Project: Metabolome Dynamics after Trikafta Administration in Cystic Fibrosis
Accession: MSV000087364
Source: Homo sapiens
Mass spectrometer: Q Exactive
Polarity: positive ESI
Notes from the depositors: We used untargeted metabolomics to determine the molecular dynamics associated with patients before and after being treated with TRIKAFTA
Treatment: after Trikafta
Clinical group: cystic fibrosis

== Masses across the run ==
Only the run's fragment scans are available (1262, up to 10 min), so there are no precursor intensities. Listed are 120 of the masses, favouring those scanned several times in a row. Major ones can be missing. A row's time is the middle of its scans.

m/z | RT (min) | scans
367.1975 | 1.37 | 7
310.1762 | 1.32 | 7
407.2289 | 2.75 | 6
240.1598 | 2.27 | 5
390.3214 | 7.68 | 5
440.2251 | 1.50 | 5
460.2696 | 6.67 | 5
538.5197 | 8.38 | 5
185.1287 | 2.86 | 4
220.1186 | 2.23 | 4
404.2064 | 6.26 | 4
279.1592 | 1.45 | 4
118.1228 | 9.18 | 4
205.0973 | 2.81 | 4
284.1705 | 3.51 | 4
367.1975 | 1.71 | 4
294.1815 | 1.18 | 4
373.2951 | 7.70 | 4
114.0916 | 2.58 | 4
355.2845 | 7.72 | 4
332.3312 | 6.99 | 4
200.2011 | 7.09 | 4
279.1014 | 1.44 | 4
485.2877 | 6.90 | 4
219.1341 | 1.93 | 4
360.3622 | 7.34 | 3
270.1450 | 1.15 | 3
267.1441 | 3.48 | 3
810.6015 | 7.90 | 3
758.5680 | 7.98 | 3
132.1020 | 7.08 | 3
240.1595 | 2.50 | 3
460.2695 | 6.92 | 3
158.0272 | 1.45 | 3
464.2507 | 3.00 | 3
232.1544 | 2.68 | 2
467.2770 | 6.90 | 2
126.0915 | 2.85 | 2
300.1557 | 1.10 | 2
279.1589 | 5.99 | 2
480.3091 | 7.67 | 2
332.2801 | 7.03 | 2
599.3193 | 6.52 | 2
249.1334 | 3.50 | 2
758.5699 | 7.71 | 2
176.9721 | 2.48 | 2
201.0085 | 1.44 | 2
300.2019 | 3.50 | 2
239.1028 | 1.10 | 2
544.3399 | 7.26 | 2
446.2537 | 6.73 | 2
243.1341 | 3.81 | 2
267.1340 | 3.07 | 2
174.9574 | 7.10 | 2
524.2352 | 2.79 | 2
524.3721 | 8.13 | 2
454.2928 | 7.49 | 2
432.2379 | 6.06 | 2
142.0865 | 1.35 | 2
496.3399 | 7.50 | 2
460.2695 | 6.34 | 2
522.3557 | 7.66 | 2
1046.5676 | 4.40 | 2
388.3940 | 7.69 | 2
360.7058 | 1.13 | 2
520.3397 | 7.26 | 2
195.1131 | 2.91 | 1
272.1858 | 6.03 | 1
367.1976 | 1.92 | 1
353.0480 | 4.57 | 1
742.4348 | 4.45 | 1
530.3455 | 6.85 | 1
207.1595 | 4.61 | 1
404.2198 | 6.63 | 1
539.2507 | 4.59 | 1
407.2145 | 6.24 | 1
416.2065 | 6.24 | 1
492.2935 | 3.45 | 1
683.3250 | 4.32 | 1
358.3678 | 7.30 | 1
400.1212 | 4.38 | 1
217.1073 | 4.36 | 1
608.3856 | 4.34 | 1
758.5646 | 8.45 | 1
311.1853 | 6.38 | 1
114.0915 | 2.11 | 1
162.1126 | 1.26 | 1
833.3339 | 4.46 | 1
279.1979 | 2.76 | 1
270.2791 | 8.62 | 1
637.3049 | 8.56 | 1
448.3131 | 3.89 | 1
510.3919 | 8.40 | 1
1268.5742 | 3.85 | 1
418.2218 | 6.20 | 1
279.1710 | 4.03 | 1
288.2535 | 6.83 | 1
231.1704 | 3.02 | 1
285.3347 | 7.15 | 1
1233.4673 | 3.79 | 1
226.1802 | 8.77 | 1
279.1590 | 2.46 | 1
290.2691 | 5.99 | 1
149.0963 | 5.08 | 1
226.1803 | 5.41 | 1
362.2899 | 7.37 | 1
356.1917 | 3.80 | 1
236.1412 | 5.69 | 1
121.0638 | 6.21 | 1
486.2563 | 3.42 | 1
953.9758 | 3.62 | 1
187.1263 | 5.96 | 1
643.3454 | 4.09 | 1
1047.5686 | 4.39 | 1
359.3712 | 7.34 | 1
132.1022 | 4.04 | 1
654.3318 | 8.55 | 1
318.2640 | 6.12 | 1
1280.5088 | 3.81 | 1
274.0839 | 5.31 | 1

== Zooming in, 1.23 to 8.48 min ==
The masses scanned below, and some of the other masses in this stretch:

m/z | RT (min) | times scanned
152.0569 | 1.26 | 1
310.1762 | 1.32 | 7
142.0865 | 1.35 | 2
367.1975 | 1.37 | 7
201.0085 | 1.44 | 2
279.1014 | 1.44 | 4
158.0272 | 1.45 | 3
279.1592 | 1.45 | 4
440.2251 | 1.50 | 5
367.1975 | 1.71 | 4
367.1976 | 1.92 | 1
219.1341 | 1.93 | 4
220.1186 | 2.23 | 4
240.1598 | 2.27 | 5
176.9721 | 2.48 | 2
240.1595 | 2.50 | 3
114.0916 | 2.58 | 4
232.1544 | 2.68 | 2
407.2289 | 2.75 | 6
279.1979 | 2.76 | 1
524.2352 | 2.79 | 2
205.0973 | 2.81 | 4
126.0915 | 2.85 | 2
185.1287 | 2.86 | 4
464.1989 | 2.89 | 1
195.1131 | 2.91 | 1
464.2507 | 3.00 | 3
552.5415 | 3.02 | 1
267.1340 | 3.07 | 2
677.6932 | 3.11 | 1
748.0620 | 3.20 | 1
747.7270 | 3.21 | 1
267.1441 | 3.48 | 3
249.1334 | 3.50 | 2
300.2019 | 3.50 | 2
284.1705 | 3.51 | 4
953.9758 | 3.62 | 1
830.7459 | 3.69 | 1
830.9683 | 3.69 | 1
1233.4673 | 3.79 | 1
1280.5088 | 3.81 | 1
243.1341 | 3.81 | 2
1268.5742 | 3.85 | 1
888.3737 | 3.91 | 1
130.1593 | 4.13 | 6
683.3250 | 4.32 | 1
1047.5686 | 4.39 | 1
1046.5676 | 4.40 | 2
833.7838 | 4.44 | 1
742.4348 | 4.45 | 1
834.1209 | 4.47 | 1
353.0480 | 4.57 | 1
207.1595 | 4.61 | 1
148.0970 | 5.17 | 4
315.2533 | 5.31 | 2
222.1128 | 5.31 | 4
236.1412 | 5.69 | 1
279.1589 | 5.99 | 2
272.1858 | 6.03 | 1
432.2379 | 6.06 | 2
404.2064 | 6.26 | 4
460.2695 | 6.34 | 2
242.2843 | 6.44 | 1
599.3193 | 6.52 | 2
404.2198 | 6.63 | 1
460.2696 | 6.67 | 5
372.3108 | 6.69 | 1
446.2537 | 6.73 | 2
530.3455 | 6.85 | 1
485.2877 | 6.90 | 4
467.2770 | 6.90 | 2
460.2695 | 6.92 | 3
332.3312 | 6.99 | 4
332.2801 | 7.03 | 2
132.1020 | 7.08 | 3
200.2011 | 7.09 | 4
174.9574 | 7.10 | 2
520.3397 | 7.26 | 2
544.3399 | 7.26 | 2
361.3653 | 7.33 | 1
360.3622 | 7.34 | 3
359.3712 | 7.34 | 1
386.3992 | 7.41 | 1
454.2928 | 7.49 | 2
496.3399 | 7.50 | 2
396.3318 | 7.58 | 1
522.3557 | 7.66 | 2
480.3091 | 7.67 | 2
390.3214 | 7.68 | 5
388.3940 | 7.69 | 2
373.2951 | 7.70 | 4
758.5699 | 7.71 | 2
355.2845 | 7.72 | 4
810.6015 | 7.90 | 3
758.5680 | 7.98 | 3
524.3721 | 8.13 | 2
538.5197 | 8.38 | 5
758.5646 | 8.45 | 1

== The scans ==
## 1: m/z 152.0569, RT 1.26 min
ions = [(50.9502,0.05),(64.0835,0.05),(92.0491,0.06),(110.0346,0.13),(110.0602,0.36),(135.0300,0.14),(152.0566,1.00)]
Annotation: Ion formula C5H6N5O+; adduct and structure open.

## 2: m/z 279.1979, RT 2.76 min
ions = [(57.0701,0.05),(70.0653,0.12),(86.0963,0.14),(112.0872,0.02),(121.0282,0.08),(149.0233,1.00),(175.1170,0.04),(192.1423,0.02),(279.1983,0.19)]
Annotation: Small ions: 70.0653 C4H8N+, 57.0701 C4H9+.

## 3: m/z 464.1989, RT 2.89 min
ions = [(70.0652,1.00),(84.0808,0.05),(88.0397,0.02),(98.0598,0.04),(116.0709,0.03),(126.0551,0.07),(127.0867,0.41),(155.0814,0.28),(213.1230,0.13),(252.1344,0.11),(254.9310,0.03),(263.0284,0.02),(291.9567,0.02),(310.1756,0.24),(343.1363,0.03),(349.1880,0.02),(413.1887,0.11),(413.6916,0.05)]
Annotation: Small ions: 155.0814 C7H11N2O2+, 127.0867 C6H11N2O+, 126.0551 C6H8NO2+, 84.0808 C5H10N+, 70.0652 C4H8N+. Commonly read as 70.0652 (proline immonium), though other structures fit. Ranked ion formulas (unconfirmed): C17H30N5O10+, score 0.22.

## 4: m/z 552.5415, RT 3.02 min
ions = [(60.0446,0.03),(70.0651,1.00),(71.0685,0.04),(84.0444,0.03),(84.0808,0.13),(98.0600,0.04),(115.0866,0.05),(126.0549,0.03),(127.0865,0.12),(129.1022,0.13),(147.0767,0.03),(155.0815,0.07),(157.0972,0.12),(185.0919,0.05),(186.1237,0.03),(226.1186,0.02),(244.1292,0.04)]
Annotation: Small ions: 157.0972 C7H13N2O2+, 155.0815 C7H11N2O2+, 129.1022 C6H13N2O+, 127.0865 C6H11N2O+, 115.0866 C5H11N2O+, 84.0808 C5H10N+, 70.0651 C4H8N+. Commonly read as 70.0651 (proline immonium), though other structures fit.

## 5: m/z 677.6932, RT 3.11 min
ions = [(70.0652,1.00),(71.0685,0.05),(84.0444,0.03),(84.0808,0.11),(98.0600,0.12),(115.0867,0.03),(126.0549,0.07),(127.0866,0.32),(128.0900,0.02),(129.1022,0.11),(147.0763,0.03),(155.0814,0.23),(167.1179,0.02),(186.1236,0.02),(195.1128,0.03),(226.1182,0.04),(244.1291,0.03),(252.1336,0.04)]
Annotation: Small ions: 155.0814 C7H11N2O2+, 129.1022 C6H13N2O+, 127.0866 C6H11N2O+, 126.0549 C6H8NO2+, 98.0600 C5H8NO+, 84.0808 C5H10N+, 70.0652 C4H8N+. Commonly read as 70.0652 (proline immonium), though other structures fit. Ranked ion formulas (unconfirmed): C44H89N2O2+, score 0.26.

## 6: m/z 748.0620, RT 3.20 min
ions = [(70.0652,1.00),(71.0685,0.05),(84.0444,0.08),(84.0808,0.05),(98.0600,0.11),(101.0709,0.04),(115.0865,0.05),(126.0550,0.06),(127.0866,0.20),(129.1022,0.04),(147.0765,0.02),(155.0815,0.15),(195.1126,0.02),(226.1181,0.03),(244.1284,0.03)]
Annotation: Small ions: 155.0815 C7H11N2O2+, 127.0866 C6H11N2O+, 126.0550 C6H8NO2+, 115.0865 C5H11N2O+, 98.0600 C5H8NO+, 84.0444 C4H6NO+, 70.0652 C4H8N+. Commonly read as 70.0652 (proline immonium), though other structures fit.

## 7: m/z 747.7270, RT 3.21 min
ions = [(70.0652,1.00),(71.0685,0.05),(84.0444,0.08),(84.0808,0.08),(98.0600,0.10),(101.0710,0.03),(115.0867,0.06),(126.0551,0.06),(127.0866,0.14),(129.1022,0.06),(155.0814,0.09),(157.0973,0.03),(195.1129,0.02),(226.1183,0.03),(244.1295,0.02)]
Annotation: Small ions: 155.0814 C7H11N2O2+, 129.1022 C6H13N2O+, 127.0866 C6H11N2O+, 126.0551 C6H8NO2+, 115.0867 C5H11N2O+, 98.0600 C5H8NO+, 84.0808 C5H10N+, 84.0444 C4H6NO+, 70.0652 C4H8N+. Commonly read as 70.0652 (proline immonium), though other structures fit.

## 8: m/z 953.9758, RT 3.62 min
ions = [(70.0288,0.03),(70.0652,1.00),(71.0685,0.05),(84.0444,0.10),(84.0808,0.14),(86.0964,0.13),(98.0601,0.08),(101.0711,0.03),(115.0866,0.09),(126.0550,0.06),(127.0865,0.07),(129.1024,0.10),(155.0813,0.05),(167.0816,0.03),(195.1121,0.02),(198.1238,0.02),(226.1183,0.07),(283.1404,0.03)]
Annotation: Small ions: 155.0813 C7H11N2O2+, 129.1024 C6H13N2O+, 127.0865 C6H11N2O+, 126.0550 C6H8NO2+, 115.0866 C5H11N2O+, 98.0601 C5H8NO+, 86.0964 C5H12N+, 84.0808 C5H10N+, 84.0444 C4H6NO+, 70.0652 C4H8N+. Commonly read as 70.0652 (proline immonium), though other structures fit.

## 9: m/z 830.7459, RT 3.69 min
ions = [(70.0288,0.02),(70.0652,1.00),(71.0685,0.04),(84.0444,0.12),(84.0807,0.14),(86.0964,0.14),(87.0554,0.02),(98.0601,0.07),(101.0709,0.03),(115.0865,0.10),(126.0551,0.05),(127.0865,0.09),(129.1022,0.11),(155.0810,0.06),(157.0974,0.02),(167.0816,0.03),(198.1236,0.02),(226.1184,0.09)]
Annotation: Small ions: 129.1022 C6H13N2O+, 127.0865 C6H11N2O+, 126.0551 C6H8NO2+, 115.0865 C5H11N2O+, 98.0601 C5H8NO+, 86.0964 C5H12N+, 84.0807 C5H10N+, 84.0444 C4H6NO+, 70.0652 C4H8N+. Commonly read as 70.0652 (proline immonium), though other structures fit.

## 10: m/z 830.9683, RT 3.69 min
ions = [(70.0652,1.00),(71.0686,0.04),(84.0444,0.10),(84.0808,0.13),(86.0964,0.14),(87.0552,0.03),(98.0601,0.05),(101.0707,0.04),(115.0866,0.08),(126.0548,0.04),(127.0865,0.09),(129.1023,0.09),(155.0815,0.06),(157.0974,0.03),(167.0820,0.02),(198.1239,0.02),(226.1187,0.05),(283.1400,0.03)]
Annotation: Small ions: 155.0815 C7H11N2O2+, 129.1023 C6H13N2O+, 127.0865 C6H11N2O+, 115.0866 C5H11N2O+, 98.0601 C5H8NO+, 86.0964 C5H12N+, 84.0808 C5H10N+, 84.0444 C4H6NO+, 70.0652 C4H8N+. Commonly read as 70.0652 (proline immonium), though other structures fit.

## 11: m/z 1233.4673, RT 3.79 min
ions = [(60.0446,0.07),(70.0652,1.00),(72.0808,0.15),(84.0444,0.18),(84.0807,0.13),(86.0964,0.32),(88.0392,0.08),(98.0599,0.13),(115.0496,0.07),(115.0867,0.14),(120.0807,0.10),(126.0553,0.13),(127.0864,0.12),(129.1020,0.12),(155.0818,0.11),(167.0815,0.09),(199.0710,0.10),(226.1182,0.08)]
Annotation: Small ions: 167.0815 C8H11N2O2+, 155.0818 C7H11N2O2+, 129.1020 C6H13N2O+, 127.0864 C6H11N2O+, 126.0553 C6H8NO2+, 120.0807 C8H10N+, 115.0867 C5H11N2O+, 98.0599 C5H8NO+, 88.0392 C3H6NO2+, 86.0964 C5H12N+, 84.0807 C5H10N+, 84.0444 C4H6NO+, 72.0808 C4H10N+, 70.0652 C4H8N+, 60.0446 C2H6NO+. Commonly read as 86.0964 (leucine or isoleucine immonium), 84.0444 (glutamate or glutamine fragment), 70.0652 (proline immonium), though other structures fit.

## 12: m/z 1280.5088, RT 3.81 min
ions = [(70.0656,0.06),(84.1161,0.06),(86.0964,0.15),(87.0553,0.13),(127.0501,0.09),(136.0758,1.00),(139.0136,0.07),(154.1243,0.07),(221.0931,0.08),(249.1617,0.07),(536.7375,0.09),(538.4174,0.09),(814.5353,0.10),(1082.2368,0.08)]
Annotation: Small ions: 139.0136 C5H3N2O3+, 136.0758 C8H10NO+, 127.0501 C5H7N2O2+, 87.0553 C3H7N2O+, 86.0964 C5H12N+, 70.0656 C4H8N+. Commonly read as 136.0758 (tyrosine immonium), 86.0964 (leucine or isoleucine immonium), though other structures fit.

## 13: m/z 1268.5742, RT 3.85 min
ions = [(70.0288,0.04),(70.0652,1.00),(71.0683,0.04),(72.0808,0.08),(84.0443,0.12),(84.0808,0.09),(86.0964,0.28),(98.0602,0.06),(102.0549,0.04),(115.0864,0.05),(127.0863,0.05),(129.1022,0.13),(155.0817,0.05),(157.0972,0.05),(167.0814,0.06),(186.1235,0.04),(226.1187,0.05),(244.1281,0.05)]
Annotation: Small ions: 167.0814 C8H11N2O2+, 129.1022 C6H13N2O+, 115.0864 C5H11N2O+, 98.0602 C5H8NO+, 86.0964 C5H12N+, 84.0808 C5H10N+, 84.0443 C4H6NO+, 72.0808 C4H10N+, 70.0652 C4H8N+. Commonly read as 86.0964 (leucine or isoleucine immonium), 70.0652 (proline immonium), though other structures fit.

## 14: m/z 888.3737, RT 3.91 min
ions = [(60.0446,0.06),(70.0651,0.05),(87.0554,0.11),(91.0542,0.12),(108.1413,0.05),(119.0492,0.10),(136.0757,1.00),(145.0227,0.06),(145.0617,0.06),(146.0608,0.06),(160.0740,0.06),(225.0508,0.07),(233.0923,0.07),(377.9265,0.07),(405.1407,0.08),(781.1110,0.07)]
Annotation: Small ions: 136.0757 C8H10NO+, 91.0542 C7H7+, 87.0554 C3H7N2O+, 70.0651 C4H8N+, 60.0446 C2H6NO+. Commonly read as 136.0757 (tyrosine immonium), though other structures fit.

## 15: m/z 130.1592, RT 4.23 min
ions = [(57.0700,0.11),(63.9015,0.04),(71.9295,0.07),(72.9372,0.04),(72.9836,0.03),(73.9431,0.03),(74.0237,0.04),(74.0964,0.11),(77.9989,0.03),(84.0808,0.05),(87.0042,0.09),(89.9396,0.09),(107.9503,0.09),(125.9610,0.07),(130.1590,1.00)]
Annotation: Ion formula C8H20N+; adduct and structure open.

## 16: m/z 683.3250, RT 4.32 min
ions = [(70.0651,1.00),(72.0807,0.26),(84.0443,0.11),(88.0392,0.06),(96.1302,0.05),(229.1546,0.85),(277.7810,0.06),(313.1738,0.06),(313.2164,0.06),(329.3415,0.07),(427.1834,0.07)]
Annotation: Ion C30H47N6O12+, likely [M+H]+ of C30H46N6O12; structure open. Estimated probability 0.85.
Peak assignments: 70.0651 = C4H8N+ | 72.0807 = C4H10N+ | 84.0443 = C4H6NO+ | 88.0392 = C3H6NO2+ | 229.1546 = C11H21N2O3+ | 313.2164 = C21H29O2+

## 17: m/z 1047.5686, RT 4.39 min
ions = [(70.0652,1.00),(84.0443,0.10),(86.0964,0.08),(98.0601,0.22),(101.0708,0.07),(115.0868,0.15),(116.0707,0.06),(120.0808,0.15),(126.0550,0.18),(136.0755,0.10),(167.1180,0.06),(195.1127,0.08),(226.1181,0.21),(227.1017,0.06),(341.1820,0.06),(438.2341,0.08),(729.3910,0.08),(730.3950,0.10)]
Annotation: Small ions: 167.1180 C9H15N2O+, 136.0755 C8H10NO+, 126.0550 C6H8NO2+, 120.0808 C8H10N+, 116.0707 C5H10NO2+, 115.0868 C5H11N2O+, 101.0708 C4H9N2O+, 98.0601 C5H8NO+, 86.0964 C5H12N+, 84.0443 C4H6NO+, 70.0652 C4H8N+. Commonly read as 70.0652 (proline immonium), though other structures fit.

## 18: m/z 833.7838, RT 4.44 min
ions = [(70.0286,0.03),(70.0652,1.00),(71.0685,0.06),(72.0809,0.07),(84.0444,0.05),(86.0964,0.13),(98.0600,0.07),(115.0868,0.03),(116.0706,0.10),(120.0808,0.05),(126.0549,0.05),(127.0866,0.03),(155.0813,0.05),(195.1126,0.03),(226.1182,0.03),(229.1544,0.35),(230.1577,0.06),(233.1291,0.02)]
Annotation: Small ions: 126.0549 C6H8NO2+, 120.0808 C8H10N+, 116.0706 C5H10NO2+, 98.0600 C5H8NO+, 86.0964 C5H12N+, 84.0444 C4H6NO+, 72.0809 C4H10N+, 70.0652 C4H8N+. Commonly read as 70.0652 (proline immonium), though other structures fit.

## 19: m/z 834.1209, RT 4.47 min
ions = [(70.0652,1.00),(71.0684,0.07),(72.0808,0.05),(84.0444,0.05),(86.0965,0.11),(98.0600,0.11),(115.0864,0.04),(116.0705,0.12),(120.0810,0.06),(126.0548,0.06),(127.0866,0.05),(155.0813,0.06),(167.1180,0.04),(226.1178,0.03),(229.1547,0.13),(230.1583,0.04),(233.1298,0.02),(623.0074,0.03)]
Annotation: Small ions: 155.0813 C7H11N2O2+, 127.0866 C6H11N2O+, 126.0548 C6H8NO2+, 120.0810 C8H10N+, 116.0705 C5H10NO2+, 98.0600 C5H8NO+, 86.0965 C5H12N+, 70.0652 C4H8N+. Commonly read as 70.0652 (proline immonium), though other structures fit.

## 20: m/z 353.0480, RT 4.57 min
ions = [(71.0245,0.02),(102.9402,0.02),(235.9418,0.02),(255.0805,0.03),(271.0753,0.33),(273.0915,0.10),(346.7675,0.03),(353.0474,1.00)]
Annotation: Best ion formula, uncertain: C19H13O5S+. Estimated probability 0.62.
Structure candidates for C19H12O5S [M+H]+, most likely first: 2-(3-oxoxanthen-9-yl)benzenesulfonic acid, O=c1ccc2c(-c3ccccc3S(=O)(=O)O)c3ccccc3oc-2c1 0.13 | O=S1(=O)OC2(c3ccccc3Oc3cc(O)ccc32)c2ccccc21 (in silico) 0.11 | something else 0.76
Peak assignments: 255.0805 = C19H11O+ (loss of H2O4S) | 271.0753 = C19H11O2+ (loss of H2O3S) | 273.0915 = C19H13O2+ (loss of SO3) | 353.0474 = precursor

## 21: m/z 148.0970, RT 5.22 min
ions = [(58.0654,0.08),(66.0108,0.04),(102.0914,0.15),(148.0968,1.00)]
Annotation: Ion formula C6H14NO3+; adduct and structure open. Estimated probability 1.00. Class: Carboxylic acids and derivatives.
Peak assignments: 58.0654 = C3H8N+ (loss of C3H6O3) | 66.0108 = C4H2O+• | 102.0914 = C5H12NO+ (loss of CH2O2) | 148.0968 = precursor

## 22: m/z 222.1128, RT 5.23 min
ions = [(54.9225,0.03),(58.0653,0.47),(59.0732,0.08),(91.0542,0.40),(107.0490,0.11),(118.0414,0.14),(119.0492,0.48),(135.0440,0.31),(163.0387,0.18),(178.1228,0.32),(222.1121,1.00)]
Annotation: Ion formula C12H16NO3+; adduct and structure open. Estimated probability 1.00.
Peak assignments: 58.0653 = C3H8N+ | 91.0542 = C7H7+ | 107.0490 = C7H7O+ | 118.0414 = C8H6O+• | 119.0492 = C8H7O+ | 135.0440 = C8H7O2+ (loss of C4H9NO) | 163.0387 = C9H7O3+ (loss of C3H9N) | 178.1228 = C11H16NO+ (loss of CO2) | 222.1121 = precursor

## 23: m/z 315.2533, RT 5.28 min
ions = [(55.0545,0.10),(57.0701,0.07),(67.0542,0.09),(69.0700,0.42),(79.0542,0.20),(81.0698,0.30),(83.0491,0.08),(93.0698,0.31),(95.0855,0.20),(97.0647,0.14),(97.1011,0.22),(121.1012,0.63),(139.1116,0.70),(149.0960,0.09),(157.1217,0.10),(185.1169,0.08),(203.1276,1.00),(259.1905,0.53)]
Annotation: Putatively Dibutyl sebacate (C18H34O4, [M+H]+): CCCCOC(=O)CCCCCCCCC(=O)OCCCC.
Peak assignments: 55.0545 = C4H7+ | 57.0701 = C4H9+ | 67.0542 = C5H7+ | 69.0700 = C5H9+ | 79.0542 = C6H7+ | 81.0698 = C6H9+ | 83.0491 = C5H7O+ | 93.0698 = C7H9+ | 95.0855 = C7H11+ | 97.0647 = C6H9O+ | 97.1011 = C7H13+ | 121.1012 = C9H13+ | 139.1116 = C9H15O+ | 149.0960 = C10H13O+ | 157.1217 = C9H17O2+ | 185.1169 = C10H17O3+ | 203.1276 = C10H19O4+ | 259.1905 = C14H27O4+ (loss of C4H8)

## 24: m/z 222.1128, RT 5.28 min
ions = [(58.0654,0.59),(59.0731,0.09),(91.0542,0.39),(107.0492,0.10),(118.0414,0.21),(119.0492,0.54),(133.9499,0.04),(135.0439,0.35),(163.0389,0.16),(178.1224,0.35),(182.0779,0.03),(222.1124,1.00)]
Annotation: Ion formula C12H16NO3+; adduct and structure open. Estimated probability 1.00.
Peak assignments: 58.0654 = C3H8N+ | 91.0542 = C7H7+ | 107.0492 = C7H7O+ | 118.0414 = C8H6O+• | 119.0492 = C8H7O+ | 135.0439 = C8H7O2+ (loss of C4H9NO) | 163.0389 = C9H7O3+ (loss of C3H9N) | 178.1224 = C11H16NO+ (loss of CO2) | 222.1124 = precursor

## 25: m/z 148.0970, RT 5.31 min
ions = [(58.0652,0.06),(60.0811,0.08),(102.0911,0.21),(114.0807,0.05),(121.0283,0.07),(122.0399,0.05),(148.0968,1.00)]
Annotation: Ion formula C6H14NO3+; adduct and structure open. Estimated probability 1.00.
Peak assignments: 58.0652 = C3H8N+ (loss of C3H6O3) | 60.0811 = C3H10N+ (loss of C3H4O3) | 102.0911 = C5H12NO+ (loss of CH2O2) | 148.0968 = precursor

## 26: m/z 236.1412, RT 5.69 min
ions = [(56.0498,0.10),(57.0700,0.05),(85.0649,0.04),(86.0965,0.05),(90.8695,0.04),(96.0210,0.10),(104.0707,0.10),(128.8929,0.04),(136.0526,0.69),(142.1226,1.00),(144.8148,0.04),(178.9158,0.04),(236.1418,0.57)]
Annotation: Small ions: 142.1226 C8H16NO+, 104.0707 C4H10NO2+, 86.0965 C5H12N+, 56.0498 C3H6N+. Ranked ion formulas (unconfirmed): C10H23NO3P+, score 0.10.

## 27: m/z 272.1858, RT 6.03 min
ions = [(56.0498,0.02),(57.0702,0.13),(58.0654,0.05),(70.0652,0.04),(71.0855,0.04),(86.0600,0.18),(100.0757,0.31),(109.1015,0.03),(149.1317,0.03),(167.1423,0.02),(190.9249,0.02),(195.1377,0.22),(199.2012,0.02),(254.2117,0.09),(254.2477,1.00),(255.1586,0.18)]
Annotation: Neutral losses: NH3 to 255.1586. Small ions: 100.0757 C5H10NO+, 86.0600 C4H8NO+, 58.0654 C3H8N+, 57.0702 C4H9+.

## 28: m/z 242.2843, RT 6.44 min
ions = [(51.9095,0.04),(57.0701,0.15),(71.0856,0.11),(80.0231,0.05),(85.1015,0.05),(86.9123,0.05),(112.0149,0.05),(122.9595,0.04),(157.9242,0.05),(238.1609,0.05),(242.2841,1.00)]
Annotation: Ion formula C16H36N+; adduct and structure open.

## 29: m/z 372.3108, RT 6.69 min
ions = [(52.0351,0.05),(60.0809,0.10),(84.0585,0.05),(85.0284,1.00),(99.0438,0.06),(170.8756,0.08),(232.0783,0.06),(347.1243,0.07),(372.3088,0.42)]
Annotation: Best ion formula, uncertain: C21H42NO4+. Estimated probability 0.88.
Peak assignments: 60.0809 = C3H10N+ | 85.0284 = C4H5O2+ | 99.0438 = C5H7O2+ | 372.3088 = precursor

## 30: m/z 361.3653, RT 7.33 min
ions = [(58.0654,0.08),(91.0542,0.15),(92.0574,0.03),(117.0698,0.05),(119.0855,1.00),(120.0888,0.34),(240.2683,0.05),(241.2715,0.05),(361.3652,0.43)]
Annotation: Tentatively Cetalkonium, CCCCCCCCCCCCCCCC[N+](C)(C)Cc1ccccc1 or a related isomer (C25H46N, [M]+). What was isolated is the M+1 isotope of that ion. Estimated probability 0.52.

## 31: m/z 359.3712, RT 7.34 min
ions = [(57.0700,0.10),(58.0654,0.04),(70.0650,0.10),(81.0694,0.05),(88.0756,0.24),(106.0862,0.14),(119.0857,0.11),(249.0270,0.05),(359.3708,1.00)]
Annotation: Best ion formula, uncertain: C22H48NO2+. What was isolated is the M+1 isotope of that ion. Estimated probability 0.75.

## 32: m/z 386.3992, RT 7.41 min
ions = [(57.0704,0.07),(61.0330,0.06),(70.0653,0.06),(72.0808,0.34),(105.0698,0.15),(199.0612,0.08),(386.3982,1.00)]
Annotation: Ranked ion formulas (unconfirmed): C24H52NO2+, score 0.76. Top candidate: [M+H]+ of C24H51NO2. Assuming C24H52NO2+: fragment formulas: 72.0808 C4H10N+, 70.0653 C4H8N+, 57.0704 C4H9+.

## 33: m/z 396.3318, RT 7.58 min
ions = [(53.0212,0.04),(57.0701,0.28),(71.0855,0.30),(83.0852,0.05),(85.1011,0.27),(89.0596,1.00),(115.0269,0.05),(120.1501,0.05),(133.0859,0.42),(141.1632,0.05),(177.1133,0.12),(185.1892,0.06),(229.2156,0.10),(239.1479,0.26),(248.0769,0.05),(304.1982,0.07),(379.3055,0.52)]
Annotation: Tentatively 2-[2-[2-[2-(2-decoxyethoxy)ethoxy]ethoxy]ethoxy]ethanol, CCCCCCCCCCOCCOCCOCCOCCOCCO or a related isomer (C20H42O6, [M+NH4]+). Estimated probability 0.52.
Peak assignments: 57.0701 = C4H9+ | 71.0855 = C5H11+ | 83.0852 = C6H11+ | 85.1011 = C6H13+ | 89.0596 = C4H9O2+ | 133.0859 = C6H13O3+ | 141.1632 = C10H21+ | 185.1892 = C12H25O+ | 379.3055 = C20H43O6+ (loss of NH3)

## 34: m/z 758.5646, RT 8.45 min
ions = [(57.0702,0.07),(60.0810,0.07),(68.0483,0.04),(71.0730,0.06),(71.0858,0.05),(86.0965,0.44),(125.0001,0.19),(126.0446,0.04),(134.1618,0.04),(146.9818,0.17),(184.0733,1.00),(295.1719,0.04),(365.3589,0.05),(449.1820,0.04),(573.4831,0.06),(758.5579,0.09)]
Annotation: Small ions: 86.0965 C5H12N+, 71.0858 C5H11+, 60.0810 C3H10N+, 57.0702 C4H9+.

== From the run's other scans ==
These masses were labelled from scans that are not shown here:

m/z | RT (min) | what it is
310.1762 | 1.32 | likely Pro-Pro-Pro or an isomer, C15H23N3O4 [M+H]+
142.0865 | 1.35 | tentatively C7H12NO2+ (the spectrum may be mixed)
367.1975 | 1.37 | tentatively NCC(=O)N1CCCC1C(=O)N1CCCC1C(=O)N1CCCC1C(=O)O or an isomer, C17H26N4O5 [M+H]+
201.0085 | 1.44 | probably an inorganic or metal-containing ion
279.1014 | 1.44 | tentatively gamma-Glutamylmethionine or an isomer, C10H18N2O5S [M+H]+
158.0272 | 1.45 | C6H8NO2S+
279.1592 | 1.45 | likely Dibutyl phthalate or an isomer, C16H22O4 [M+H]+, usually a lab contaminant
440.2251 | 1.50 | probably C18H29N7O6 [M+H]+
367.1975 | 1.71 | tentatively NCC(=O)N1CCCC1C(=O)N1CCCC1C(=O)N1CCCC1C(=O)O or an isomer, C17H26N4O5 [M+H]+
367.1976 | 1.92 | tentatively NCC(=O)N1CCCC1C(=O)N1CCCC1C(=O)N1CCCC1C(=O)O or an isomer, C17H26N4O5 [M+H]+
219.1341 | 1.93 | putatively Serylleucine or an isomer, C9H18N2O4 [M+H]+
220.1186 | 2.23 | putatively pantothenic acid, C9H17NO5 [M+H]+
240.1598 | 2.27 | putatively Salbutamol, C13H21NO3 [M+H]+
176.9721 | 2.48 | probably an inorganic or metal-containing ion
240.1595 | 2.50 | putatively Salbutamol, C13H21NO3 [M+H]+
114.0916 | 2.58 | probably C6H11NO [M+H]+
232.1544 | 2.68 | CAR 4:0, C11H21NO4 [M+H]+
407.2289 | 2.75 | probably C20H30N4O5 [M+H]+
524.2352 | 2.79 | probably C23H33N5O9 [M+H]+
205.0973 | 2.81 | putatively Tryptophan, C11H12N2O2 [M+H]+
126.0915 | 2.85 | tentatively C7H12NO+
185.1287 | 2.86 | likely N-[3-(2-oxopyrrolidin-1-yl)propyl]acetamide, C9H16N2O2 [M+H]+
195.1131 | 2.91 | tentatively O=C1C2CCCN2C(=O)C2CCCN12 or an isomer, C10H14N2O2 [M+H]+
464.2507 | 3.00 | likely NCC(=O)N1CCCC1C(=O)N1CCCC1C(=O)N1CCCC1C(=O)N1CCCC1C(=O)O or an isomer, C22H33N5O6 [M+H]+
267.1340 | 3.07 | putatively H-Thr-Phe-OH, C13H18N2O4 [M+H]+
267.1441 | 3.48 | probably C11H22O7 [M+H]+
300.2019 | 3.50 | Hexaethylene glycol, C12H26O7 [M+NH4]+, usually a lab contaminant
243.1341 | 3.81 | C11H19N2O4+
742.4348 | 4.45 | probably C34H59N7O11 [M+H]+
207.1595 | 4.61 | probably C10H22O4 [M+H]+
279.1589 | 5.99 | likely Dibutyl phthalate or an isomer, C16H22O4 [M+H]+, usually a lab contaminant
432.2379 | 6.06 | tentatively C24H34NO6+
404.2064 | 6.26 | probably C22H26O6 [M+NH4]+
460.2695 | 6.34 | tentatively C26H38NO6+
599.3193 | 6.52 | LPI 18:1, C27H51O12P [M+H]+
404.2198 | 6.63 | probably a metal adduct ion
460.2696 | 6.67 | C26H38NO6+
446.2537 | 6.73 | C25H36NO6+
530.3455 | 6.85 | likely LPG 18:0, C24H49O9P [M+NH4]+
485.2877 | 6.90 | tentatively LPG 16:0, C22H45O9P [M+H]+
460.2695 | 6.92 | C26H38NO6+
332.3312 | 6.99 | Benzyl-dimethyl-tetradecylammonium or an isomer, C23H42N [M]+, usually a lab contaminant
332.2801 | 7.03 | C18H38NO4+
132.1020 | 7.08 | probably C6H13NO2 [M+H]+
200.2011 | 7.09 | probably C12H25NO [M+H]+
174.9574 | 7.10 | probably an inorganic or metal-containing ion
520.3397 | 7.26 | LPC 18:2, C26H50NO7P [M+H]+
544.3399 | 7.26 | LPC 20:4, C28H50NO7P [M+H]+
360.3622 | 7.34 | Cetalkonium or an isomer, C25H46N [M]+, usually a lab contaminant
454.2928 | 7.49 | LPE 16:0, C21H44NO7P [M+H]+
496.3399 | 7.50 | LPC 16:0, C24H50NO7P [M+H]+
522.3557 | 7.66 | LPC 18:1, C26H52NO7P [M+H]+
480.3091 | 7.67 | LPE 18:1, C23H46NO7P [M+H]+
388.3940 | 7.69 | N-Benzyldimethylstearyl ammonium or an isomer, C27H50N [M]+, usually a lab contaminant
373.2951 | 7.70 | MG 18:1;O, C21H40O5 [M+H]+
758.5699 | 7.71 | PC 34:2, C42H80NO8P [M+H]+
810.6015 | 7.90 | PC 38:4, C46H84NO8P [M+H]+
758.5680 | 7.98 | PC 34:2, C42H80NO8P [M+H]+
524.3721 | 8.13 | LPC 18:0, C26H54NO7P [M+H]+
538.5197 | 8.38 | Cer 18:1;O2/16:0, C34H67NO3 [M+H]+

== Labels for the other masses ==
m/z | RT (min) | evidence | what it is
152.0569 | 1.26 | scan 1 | probably C5H6N5O+
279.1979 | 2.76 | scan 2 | unknown
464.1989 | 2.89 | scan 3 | unknown
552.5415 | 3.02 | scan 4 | unknown
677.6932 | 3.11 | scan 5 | unknown
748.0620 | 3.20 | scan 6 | unknown
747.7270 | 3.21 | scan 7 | unknown
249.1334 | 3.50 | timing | probably [M+H-H2O]+ of the molecule that gives 267.1441 (C11H22O7)
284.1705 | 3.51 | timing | probably [M+NH4]+ of the molecule that gives 267.1441 (C11H22O7)
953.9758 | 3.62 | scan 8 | unknown
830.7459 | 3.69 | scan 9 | unknown
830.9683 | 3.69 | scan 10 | unknown
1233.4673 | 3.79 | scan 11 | unknown
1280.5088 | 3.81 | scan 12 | unknown
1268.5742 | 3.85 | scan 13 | unknown
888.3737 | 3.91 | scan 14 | unknown
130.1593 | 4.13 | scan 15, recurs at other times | probably C8H20N+ (perhaps background, or a peak's tail)
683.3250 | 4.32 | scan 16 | probably C30H46N6O12 [M+H]+
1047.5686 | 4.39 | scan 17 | unknown
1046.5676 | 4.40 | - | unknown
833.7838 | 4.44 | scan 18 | unknown
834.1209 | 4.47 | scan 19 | unknown
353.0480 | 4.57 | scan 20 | tentatively C19H13O5S+
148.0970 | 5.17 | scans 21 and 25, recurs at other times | C6H14NO3+ (perhaps background, or a peak's tail)
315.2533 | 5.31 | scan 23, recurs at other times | putatively Dibutyl sebacate, C18H34O4 [M+H]+, usually a lab contaminant (perhaps background, or a peak's tail)
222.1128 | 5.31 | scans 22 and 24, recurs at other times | C12H16NO3+ (perhaps background, or a peak's tail)
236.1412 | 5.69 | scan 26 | unknown
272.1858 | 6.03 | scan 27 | unknown
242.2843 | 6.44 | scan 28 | probably C16H36N+
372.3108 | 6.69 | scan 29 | tentatively C21H42NO4+
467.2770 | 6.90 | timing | probably [M+H-H2O]+ of the molecule that gives 485.2877 (tentatively LPG 16:0)
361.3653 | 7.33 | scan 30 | perhaps an isotope peak of C25H46N+
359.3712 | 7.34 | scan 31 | perhaps an isotope peak of C22H48NO2+
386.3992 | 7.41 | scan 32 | unknown
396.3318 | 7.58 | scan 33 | tentatively 2-[2-[2-[2-(2-decoxyethoxy)ethoxy]ethoxy]ethoxy]ethanol or an isomer, C20H42O6 [M+NH4]+, usually a lab contaminant
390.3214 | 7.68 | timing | probably [M+NH4]+ of the molecule that gives 373.2951 (MG 18:1;O)
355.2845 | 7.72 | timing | probably [M+H-H2O]+ of the molecule that gives 373.2951 (MG 18:1;O)
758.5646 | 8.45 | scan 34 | unknown

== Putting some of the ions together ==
- At 3.48 min, 3 masses probably come from one molecule, C11H22O7: 267.1441 [M+H]+, 284.1705 [M+NH4]+ and 249.1334 [M+H-H2O]+.
- At 6.90 min, 2 masses probably come from one molecule, tentatively LPG 16:0 (C22H45O9P): 485.2877 [M+H]+ and 467.2770 [M+H-H2O]+.
- At 7.70 min, 3 masses probably come from one molecule, MG 18:1;O (C21H40O5): 373.2951 [M+H]+, 390.3214 [M+NH4]+ and 355.2845 [M+H-H2O]+.